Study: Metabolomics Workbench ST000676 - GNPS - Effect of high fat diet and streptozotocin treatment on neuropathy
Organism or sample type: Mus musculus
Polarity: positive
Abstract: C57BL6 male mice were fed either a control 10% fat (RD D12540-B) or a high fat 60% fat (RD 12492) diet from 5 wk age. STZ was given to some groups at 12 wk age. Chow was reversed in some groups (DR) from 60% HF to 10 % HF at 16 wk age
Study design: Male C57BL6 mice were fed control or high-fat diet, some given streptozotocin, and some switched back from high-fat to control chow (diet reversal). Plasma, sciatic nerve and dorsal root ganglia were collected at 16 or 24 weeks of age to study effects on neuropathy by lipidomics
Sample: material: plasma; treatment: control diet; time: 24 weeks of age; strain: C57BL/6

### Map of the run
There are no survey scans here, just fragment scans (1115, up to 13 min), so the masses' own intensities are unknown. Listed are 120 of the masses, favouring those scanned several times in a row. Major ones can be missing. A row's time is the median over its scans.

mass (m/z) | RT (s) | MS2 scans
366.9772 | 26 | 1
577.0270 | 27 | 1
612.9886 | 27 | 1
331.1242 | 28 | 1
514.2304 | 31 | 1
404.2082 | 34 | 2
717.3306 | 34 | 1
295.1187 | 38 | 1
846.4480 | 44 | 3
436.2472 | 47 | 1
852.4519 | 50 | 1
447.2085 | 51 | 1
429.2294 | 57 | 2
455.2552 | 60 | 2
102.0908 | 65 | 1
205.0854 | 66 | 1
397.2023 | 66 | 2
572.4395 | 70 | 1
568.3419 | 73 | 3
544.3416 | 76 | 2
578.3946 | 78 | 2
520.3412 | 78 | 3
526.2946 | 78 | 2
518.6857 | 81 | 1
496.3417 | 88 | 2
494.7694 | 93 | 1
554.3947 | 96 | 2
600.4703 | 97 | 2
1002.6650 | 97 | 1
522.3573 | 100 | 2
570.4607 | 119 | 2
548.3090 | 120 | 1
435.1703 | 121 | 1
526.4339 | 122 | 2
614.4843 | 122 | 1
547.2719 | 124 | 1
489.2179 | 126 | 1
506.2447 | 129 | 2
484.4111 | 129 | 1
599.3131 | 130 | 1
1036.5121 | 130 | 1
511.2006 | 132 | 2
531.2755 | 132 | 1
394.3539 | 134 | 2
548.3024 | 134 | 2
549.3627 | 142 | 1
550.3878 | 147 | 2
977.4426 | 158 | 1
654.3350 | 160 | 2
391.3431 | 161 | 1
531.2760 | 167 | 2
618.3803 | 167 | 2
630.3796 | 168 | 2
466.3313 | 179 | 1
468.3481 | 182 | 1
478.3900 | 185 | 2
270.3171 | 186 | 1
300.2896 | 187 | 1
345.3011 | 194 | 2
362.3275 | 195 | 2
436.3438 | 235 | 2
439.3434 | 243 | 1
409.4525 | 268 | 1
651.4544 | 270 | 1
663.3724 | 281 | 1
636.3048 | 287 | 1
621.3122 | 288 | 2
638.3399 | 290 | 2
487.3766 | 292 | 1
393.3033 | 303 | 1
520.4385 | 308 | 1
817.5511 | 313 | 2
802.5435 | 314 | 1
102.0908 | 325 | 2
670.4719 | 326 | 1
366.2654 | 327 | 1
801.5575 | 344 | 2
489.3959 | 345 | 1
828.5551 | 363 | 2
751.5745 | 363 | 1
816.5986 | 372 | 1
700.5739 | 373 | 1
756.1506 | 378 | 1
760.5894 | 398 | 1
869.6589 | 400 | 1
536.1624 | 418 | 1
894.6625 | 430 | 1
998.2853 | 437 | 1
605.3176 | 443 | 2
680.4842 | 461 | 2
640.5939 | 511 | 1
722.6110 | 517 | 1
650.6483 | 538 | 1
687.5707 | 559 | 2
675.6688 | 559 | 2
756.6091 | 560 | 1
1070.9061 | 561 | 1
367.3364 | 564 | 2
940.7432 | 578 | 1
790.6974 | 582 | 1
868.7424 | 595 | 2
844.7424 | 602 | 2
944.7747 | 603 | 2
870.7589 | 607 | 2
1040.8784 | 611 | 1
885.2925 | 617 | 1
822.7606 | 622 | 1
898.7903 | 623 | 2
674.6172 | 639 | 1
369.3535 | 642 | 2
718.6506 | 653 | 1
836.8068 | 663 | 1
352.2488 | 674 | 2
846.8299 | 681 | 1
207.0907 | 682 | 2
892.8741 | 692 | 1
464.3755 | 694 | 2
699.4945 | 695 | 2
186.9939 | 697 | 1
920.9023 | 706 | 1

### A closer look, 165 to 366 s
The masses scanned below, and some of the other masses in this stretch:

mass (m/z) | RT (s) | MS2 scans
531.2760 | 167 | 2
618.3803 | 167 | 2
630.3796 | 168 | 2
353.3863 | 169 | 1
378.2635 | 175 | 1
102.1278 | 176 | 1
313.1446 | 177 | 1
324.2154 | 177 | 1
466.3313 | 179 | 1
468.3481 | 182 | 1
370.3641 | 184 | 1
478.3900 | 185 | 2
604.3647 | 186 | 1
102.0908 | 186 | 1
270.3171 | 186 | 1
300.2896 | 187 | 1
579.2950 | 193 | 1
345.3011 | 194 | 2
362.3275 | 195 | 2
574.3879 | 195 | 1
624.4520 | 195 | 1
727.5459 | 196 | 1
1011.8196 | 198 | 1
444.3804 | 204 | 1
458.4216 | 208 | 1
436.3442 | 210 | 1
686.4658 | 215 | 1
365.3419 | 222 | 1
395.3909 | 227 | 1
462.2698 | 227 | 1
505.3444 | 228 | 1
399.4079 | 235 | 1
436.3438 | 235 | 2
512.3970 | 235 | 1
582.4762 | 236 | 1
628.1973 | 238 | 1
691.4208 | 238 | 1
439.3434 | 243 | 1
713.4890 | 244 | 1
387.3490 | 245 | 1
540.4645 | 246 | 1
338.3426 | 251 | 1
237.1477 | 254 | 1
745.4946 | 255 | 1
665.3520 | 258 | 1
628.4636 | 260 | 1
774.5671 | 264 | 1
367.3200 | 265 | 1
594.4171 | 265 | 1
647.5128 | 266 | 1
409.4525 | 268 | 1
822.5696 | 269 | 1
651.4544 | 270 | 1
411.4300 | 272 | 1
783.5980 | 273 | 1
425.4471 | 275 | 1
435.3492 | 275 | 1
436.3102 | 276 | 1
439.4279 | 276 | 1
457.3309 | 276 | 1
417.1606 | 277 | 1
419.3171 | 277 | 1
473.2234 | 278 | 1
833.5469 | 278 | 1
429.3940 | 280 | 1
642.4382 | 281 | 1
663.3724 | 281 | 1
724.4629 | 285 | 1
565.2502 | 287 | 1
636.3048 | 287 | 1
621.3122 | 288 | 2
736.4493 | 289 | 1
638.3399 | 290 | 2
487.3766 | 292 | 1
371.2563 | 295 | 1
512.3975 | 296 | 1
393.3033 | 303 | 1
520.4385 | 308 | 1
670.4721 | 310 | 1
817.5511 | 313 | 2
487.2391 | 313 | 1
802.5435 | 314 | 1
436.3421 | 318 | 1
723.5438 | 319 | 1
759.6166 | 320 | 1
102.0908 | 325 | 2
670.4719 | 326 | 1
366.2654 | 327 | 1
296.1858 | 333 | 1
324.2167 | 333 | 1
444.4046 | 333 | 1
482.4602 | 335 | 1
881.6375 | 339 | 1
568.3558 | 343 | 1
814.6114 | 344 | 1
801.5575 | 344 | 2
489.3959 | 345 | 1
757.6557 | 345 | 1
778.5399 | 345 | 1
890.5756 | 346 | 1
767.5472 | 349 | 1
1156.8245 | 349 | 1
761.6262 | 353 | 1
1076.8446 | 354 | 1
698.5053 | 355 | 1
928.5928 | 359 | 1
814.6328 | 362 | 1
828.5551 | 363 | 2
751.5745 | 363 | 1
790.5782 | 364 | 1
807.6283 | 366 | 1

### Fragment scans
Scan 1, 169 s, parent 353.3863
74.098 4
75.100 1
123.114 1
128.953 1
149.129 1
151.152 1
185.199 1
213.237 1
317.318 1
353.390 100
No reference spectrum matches. No confident formula. By mass alone: 74.098 C4H12N+.

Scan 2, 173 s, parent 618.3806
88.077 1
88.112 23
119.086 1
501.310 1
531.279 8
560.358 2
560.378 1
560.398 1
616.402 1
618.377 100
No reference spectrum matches. No confident formula. By mass alone: 119.086 C9H11+, 88.112 C5H14N+.

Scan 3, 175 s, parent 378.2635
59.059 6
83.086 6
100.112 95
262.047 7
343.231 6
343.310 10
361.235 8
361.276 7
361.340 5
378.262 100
Tentative composition C22H36NO4+. This scan alone may not settle the call. Confidence 0.79.
Fragment ions:
378.262 precursor
361.235 C22H33O4+ loss of NH3
100.112 C6H14N+
83.086 C6H11+

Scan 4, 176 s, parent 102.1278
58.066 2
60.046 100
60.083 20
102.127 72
Tentative composition C6H16N+.

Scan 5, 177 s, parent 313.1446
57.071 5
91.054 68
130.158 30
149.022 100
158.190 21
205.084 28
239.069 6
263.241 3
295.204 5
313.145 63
Tentative composition C19H21O4+. This spectrum alone may not be enough to confirm it.

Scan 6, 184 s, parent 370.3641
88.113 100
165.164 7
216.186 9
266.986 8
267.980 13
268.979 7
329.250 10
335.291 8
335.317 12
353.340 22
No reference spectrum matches. No confident formula. By mass alone: 165.164 C12H21+, 88.113 C5H14N+.

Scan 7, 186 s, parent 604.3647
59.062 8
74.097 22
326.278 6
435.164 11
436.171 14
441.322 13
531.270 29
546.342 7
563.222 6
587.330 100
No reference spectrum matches. No confident formula. By mass alone: 74.097 C4H12N+.

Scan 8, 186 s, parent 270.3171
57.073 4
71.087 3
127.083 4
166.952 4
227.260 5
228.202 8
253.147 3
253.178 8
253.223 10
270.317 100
Tentative composition C18H40N+.

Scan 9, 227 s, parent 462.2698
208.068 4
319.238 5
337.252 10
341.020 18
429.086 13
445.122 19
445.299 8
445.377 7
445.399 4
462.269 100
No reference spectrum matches. No confident formula.

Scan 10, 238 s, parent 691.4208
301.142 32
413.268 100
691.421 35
Tentative composition C40H60NaO8+. This scan alone may not settle the call. Confidence 0.78.

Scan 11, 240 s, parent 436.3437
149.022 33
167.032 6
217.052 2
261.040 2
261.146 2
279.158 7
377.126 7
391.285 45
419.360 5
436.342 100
Tentative composition C26H46NO4+. Another ion of the same compound would help confirm this. Confidence 0.63.
Fragment ions:
436.342 precursor
391.285 C24H39O4+ loss of C2H7N
279.158 C16H23O4+

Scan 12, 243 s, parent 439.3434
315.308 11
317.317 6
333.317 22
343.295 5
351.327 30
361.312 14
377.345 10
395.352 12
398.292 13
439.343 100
Ion C26H47O5+, likely [M+H]+ of C26H46O5; structure open. This scan alone may not settle the call. Confidence 0.86.
Fragment ions:
439.343 precursor
395.352 C25H47O3+ loss of CO2
361.312 C24H41O2+ loss of C2H6O3
351.327 C23H43O2+ loss of C3H4O3
333.317 C23H41O+
Ranked candidates for C26H46O5 [M+H]+:
CCCCCCCCCCCCCCCCCC=C1CC(CO)(COC(C)=O)OC1=O: 37%
none of these: 63%

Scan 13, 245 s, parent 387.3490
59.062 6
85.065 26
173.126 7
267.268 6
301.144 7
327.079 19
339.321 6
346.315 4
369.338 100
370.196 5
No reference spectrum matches. Ranked ion formulas (unconfirmed): C23H47O4+, score 0.92. The first would be C23H46O4 as [M+H]+. Under C23H47O4+: peaks explained: 369.338 C23H45O3+, 267.268 C18H35O+, 85.065 C5H9O+. Mass differences fit H2O to 369.338.

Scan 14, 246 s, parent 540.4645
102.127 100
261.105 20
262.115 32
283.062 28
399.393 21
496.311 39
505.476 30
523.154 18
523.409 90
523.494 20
Tentative composition C32H62NO5+. This spectrum alone may not be enough to confirm it.

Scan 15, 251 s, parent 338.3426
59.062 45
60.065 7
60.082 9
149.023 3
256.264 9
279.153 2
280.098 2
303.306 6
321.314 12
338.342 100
Ion formula C22H44NO+; adduct and structure open.

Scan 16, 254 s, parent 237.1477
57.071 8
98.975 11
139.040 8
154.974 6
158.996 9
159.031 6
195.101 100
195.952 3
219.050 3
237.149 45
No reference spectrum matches. No confident formula. Mass differences fit C3H6 to 195.101. By mass alone: 139.040 C7H7O3+.

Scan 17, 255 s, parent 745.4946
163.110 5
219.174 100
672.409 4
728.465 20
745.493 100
Tentatively CC(C)(C)c1cc(Cn2c(=O)n(Cc3cc(C(C)(C)C)c(O)c(C(C)(C)C)c3)c(=O)n(Cc3cc(C(C)(C)C)c(O)c(C(C)(C)C)c3)c2=O)ccc1O (C44H61N3O6, [M+NH4]+). Confidence 0.67. Class: Benzene and substituted derivatives.
Fragment ions:
745.493 precursor
728.465 C44H62N3O6+ loss of NH3
219.174 C15H23O+
Ranked candidates for C44H61N3O6 [M+NH4]+:
CC(C)(C)c1cc(Cn2c(=O)n(Cc3cc(C(C)(C)C)c(O)c(C(C)(C)C)c3)c(=O)n(Cc3cc(C(C)(C)C)c(O)c(C(C)(C)C)c3)c2=O)ccc1O: 67%
none of these: 33%

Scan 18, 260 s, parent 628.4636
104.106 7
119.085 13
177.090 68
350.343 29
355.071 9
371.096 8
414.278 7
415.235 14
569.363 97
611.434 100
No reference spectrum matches. No confident formula. Mass differences fit NH3 to 611.434. By mass alone: 119.085 C9H11+, 104.106 C5H14NO+.

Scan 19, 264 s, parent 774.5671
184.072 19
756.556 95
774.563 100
Likely the lipid PC 34:2;O (C42H80NO9P, [M+H]+). Confidence 0.80.
Fragment ions:
774.563 precursor
756.556 C42H79NO8P+ loss of H2O
184.072 C5H15NO4P+

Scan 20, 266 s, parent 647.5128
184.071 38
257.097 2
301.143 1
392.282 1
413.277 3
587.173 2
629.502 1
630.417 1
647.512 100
Tentative composition C35H72N2O6P+. This scan alone may not settle the call.

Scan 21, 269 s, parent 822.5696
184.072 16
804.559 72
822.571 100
Ion C46H81NO9P+, likely [M+H]+ of C46H80NO9P; structure open. Confidence 0.95. Class: Glycerophospholipids.
Fragment ions:
822.571 precursor
804.559 C46H79NO8P+ loss of H2O
184.072 C5H15NO4P+

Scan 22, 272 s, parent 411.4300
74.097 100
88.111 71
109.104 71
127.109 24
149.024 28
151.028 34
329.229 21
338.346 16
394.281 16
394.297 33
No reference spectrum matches. No confident formula. By mass alone: 88.111 C5H14N+, 74.097 C4H12N+.

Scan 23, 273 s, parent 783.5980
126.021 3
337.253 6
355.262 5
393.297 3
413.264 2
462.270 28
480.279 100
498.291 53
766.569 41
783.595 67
Ion C44H83N2O7S+, likely [M+NH4]+ of C44H79NO7S; structure open.

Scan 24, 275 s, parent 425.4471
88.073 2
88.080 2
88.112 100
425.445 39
Tentative composition C27H57N2O+. This scan alone may not settle the call. Confidence 0.78.
Fragment ions:
425.445 precursor
88.112 C5H14N+

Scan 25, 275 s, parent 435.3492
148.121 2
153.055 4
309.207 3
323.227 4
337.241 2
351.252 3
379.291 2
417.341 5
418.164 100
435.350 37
Tentative composition C27H47O4+. This scan alone may not settle the call. Much of the strong signal is not assigned to this ion.

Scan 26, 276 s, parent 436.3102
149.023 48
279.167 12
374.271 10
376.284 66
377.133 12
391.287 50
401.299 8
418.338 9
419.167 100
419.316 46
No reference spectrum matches. No confident formula. Mass differences fit CH3NO to 391.287.

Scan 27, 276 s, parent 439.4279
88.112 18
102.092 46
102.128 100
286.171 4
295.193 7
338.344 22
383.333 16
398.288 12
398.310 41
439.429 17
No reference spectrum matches. No confident formula. By mass alone: 102.128 C6H16N+, 102.092 C5H12NO+, 88.112 C5H14N+.

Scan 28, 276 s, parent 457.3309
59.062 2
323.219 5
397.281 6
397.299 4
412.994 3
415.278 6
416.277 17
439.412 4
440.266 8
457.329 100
Tentative composition C27H46NaO4+. Another ion of the same compound would help confirm this.

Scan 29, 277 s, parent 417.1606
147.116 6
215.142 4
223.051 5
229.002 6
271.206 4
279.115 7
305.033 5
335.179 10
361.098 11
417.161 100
[M+H]+ of C19H30O6P2, probably CC(C)(C)c1ccc(OP2OCC3(COP(O)OC3)CO2)c(C(C)(C)C)c1. Confidence 0.79.
Fragment ions:
417.161 precursor
361.098 C15H23O6P2+ loss of C4H8
335.179 C19H28O3P+ loss of H3O3P
305.033 C11H15O6P2+
279.115 C15H20O3P+
229.002 C5H11O6P2+ (*OP1OCC2(COP(O)OC2)CO1)
223.051 C11H12O3P+
215.142 C15H19O+
147.116 C11H15+
Ranked candidates for C19H30O6P2 [M+H]+:
CC(C)(C)c1ccc(OP2OCC3(COP(O)OC3)CO2)c(C(C)(C)C)c1: 79%
none of these: 21%

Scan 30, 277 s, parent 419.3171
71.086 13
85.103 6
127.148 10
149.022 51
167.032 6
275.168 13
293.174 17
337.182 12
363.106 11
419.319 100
Ion C26H43O4+, likely [M+H]+ of C26H42O4; structure open. This scan alone may not settle the call. Confidence 0.73.
Fragment ions:
419.319 precursor
293.174 C17H25O4+
149.022 C8H5O3+
127.148 C9H19+
71.086 C5H11+

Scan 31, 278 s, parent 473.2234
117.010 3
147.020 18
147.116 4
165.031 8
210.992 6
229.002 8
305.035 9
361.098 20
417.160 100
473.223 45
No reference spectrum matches. Ranked ion formulas (unconfirmed): C23H39O6P2+, score 0.13. Mass differences fit C4H8 to 417.160.

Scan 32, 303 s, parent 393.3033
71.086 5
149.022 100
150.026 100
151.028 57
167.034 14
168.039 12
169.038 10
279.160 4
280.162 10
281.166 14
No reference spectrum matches. No confident formula. By mass alone: 168.039 C6H6N3O3+, 71.086 C5H11+.

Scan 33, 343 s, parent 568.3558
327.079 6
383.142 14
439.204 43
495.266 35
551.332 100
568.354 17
Ion C34H51NO4P+, likely [M+NH4]+ of C34H47O4P; structure open. Confidence 0.90.
Fragment ions:
568.354 precursor
551.332 C34H48O4P+ loss of NH3
495.266 C30H40O4P+ loss of C4H11N
439.204 C26H32O4P+
383.142 C22H24O4P+
327.079 C18H16O4P+
Ranked candidates for C34H47O4P [M+NH4]+:
bis(2,4-ditert-butylphenyl) phenyl phosphate, CC(C)(C)c1ccc(OP(=O)(Oc2ccccc2)Oc2ccc(C(C)(C)C)cc2C(C)(C)C)c(C(C)(C)C)c1: 22%
CC(C)(C)c1ccc(OP(=O)(Oc2ccc(C(C)(C)C)cc2)Oc2ccc(C(C)(C)C)cc2C(C)(C)C)cc1 (in silico): 12%
none of these: 66%

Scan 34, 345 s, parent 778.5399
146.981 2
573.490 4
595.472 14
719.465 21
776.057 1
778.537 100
Tentative composition C42H78NNaO8P+. Confidence 0.51.
Fragment ions:
778.537 precursor
719.465 C39H69NaO8P+ loss of C3H9N
146.981 C2H5NaO4P+

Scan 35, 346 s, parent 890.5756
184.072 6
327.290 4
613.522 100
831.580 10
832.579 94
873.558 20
Ion formula C46H85NO13P+; adduct and structure open.

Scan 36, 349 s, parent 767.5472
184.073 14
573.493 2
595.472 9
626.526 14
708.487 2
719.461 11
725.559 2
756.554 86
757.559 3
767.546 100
Tentative composition C43H77NO8P+. What was isolated is the M+1 isotope of that ion.

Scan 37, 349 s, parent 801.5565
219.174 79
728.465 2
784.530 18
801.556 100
Tentatively Irganox 3114, CC(C)(C)c1cc(Cn2c(=O)n(Cc3cc(C(C)(C)C)c(O)c(C(C)(C)C)c3)c(=O)n(Cc3cc(C(C)(C)C)c(O)c(C(C)(C)C)c3)c2=O)cc(C(C)(C)C)c1O (C48H69N3O6, [M+NH4]+). Confidence 0.65.
Fragment ions:
801.556 precursor
784.530 C48H70N3O6+ loss of NH3
219.174 C15H23O+
Ranked candidates for C48H69N3O6 [M+NH4]+:
Irganox 3114, CC(C)(C)c1cc(Cn2c(=O)n(Cc3cc(C(C)(C)C)c(O)c(C(C)(C)C)c3)c(=O)n(Cc3cc(C(C)(C)C)c(O)c(C(C)(C)C)c3)c2=O)cc(C(C)(C)C)c1O: 65%
none of these: 35%

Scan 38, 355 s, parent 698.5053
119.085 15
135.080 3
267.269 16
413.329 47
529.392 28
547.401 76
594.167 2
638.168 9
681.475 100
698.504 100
Tentative composition C42H68NO7+. Confidence 0.64.
Fragment ions:
698.504 precursor
681.475 C42H65O7+ loss of NH3
547.401 C33H55O6+
529.392 C33H53O5+
267.269 C18H35O+
119.085 C9H11+

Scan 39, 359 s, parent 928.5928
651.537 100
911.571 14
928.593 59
A weak lead: PI 40:6, C49H83O13P, [M+NH4]+. Confidence 0.58.
Fragment ions:
928.593 precursor
911.571 C49H84O13P+ loss of NH3

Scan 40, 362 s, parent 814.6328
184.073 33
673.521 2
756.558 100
Ion C46H89NO8P+, likely [M+H]+ of C46H88NO8P; structure open. Confidence 0.82. Class: Glycerophospholipids.
Fragment ions:
756.558 C42H79NO8P+ loss of C4H10
184.073 C5H15NO4P+

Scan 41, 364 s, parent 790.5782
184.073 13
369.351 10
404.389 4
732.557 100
Tentative composition C46H81NO7P+. This scan alone may not settle the call. Much of the strong signal is not assigned to this ion.

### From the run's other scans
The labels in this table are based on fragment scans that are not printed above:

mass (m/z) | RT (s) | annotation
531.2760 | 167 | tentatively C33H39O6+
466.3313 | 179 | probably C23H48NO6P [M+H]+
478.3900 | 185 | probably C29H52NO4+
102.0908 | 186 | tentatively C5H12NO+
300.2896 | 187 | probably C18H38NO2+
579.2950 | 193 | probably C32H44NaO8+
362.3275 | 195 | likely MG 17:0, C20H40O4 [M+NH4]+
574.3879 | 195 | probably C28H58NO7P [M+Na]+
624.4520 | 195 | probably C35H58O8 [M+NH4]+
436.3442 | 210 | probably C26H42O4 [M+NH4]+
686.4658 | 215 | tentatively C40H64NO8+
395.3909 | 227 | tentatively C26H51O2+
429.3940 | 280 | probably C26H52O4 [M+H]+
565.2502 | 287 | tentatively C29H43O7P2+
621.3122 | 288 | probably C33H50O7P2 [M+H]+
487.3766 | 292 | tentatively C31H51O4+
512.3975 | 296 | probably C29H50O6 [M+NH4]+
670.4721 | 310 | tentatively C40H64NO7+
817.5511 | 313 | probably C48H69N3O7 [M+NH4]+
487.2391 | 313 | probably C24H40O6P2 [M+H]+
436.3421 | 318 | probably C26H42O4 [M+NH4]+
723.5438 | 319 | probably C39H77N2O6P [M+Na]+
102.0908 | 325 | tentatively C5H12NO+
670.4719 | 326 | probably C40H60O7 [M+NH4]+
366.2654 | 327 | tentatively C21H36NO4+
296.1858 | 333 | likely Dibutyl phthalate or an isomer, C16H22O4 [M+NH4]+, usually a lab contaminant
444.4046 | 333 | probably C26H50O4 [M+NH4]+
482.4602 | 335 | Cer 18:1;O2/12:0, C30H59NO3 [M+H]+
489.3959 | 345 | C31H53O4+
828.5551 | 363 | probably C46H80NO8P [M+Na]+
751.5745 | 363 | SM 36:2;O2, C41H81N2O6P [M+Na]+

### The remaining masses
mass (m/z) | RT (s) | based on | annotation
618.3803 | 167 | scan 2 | unknown
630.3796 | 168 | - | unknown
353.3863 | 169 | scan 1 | unknown
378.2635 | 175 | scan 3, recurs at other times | tentatively C22H36NO4+ (perhaps background, or a peak's tail)
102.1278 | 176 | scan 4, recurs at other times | tentatively C6H16N+ (perhaps background, or a peak's tail)
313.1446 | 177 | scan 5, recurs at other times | tentatively C19H21O4+ (perhaps background, or a peak's tail)
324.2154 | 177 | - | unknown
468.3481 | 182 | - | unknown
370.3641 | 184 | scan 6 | unknown
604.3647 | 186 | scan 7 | unknown
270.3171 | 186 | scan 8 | tentatively C18H40N+
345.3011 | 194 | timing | probably [M+H]+ of the molecule that gives 362.3275 (likely MG 17:0)
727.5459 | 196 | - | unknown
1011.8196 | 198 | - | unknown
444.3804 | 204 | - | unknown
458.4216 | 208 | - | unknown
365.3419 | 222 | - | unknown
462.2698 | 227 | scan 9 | unknown
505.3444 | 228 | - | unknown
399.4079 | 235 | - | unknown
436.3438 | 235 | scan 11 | tentatively C26H46NO4+
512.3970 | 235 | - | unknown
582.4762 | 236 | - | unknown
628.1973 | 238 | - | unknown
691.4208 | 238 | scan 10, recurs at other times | tentatively C40H60NaO8+ (perhaps background, or a peak's tail)
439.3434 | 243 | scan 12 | probably C26H46O5 [M+H]+
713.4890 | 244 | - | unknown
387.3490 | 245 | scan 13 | unknown
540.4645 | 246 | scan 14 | tentatively C32H62NO5+
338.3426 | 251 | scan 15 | probably C22H44NO+
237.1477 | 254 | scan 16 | unknown
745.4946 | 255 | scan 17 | tentatively CC(C)(C)c1cc(Cn2c(=O)n(Cc3cc(C(C)(C)C)c(O)c(C(C)(C)C)c3)c(=O)n(Cc3cc(C(C)(C)C)c(O)c(C(C)(C)C)c3)c2=O)ccc1O, C44H61N3O6 [M+NH4]+, usually a lab contaminant
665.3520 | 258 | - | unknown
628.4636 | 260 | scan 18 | unknown
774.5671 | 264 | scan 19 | likely PC 34:2;O, C42H80NO9P [M+H]+
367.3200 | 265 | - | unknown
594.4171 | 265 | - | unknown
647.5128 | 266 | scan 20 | tentatively C35H72N2O6P+
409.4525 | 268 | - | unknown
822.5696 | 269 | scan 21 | probably C46H80NO9P [M+H]+
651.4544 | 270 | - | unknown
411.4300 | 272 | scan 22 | unknown
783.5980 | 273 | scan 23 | probably C44H79NO7S [M+NH4]+
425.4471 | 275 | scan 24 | tentatively C27H57N2O+
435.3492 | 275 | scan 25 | tentatively C27H47O4+ (the spectrum may be mixed)
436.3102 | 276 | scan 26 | unknown
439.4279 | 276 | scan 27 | unknown
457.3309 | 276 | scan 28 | tentatively C27H46NaO4+
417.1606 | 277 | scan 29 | likely CC(C)(C)c1ccc(OP2OCC3(COP(O)OC3)CO2)c(C(C)(C)C)c1, C19H30O6P2 [M+H]+, usually a lab contaminant
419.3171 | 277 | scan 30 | probably C26H42O4 [M+H]+
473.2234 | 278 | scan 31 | unknown
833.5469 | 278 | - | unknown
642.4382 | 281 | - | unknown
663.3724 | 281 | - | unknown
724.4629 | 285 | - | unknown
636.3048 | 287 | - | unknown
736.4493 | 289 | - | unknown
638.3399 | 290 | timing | probably [M+NH4]+ of the molecule that gives 621.3122 (C33H50O7P2)
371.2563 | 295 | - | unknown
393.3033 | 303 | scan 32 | unknown
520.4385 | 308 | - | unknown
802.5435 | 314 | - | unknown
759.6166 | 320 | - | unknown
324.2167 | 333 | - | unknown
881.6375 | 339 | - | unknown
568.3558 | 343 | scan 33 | probably C34H47O4P [M+NH4]+
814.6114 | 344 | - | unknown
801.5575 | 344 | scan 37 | tentatively Irganox 3114, C48H69N3O6 [M+NH4]+, usually a lab contaminant
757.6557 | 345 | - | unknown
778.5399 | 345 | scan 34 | tentatively C42H78NNaO8P+
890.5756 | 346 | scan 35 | probably C46H85NO13P+
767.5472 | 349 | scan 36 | perhaps an isotope peak of C43H77NO8P+
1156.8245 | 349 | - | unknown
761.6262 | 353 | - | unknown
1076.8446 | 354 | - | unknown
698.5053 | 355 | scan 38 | tentatively C42H68NO7+
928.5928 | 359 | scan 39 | tentatively PI 40:6, C49H83O13P [M+NH4]+
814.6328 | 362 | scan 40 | probably C46H88NO8P [M+H]+
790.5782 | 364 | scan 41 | tentatively C46H81NO7P+ (the spectrum may be mixed)
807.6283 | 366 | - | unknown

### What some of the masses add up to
- At 195 s, 2 masses probably come from one molecule, likely MG 17:0 (C20H40O4): 362.3275 [M+NH4]+ and 345.3011 [M+H]+.
- At 288 s, 2 masses probably come from one molecule, C33H50O7P2: 621.3122 [M+H]+ and 638.3399 [M+NH4]+.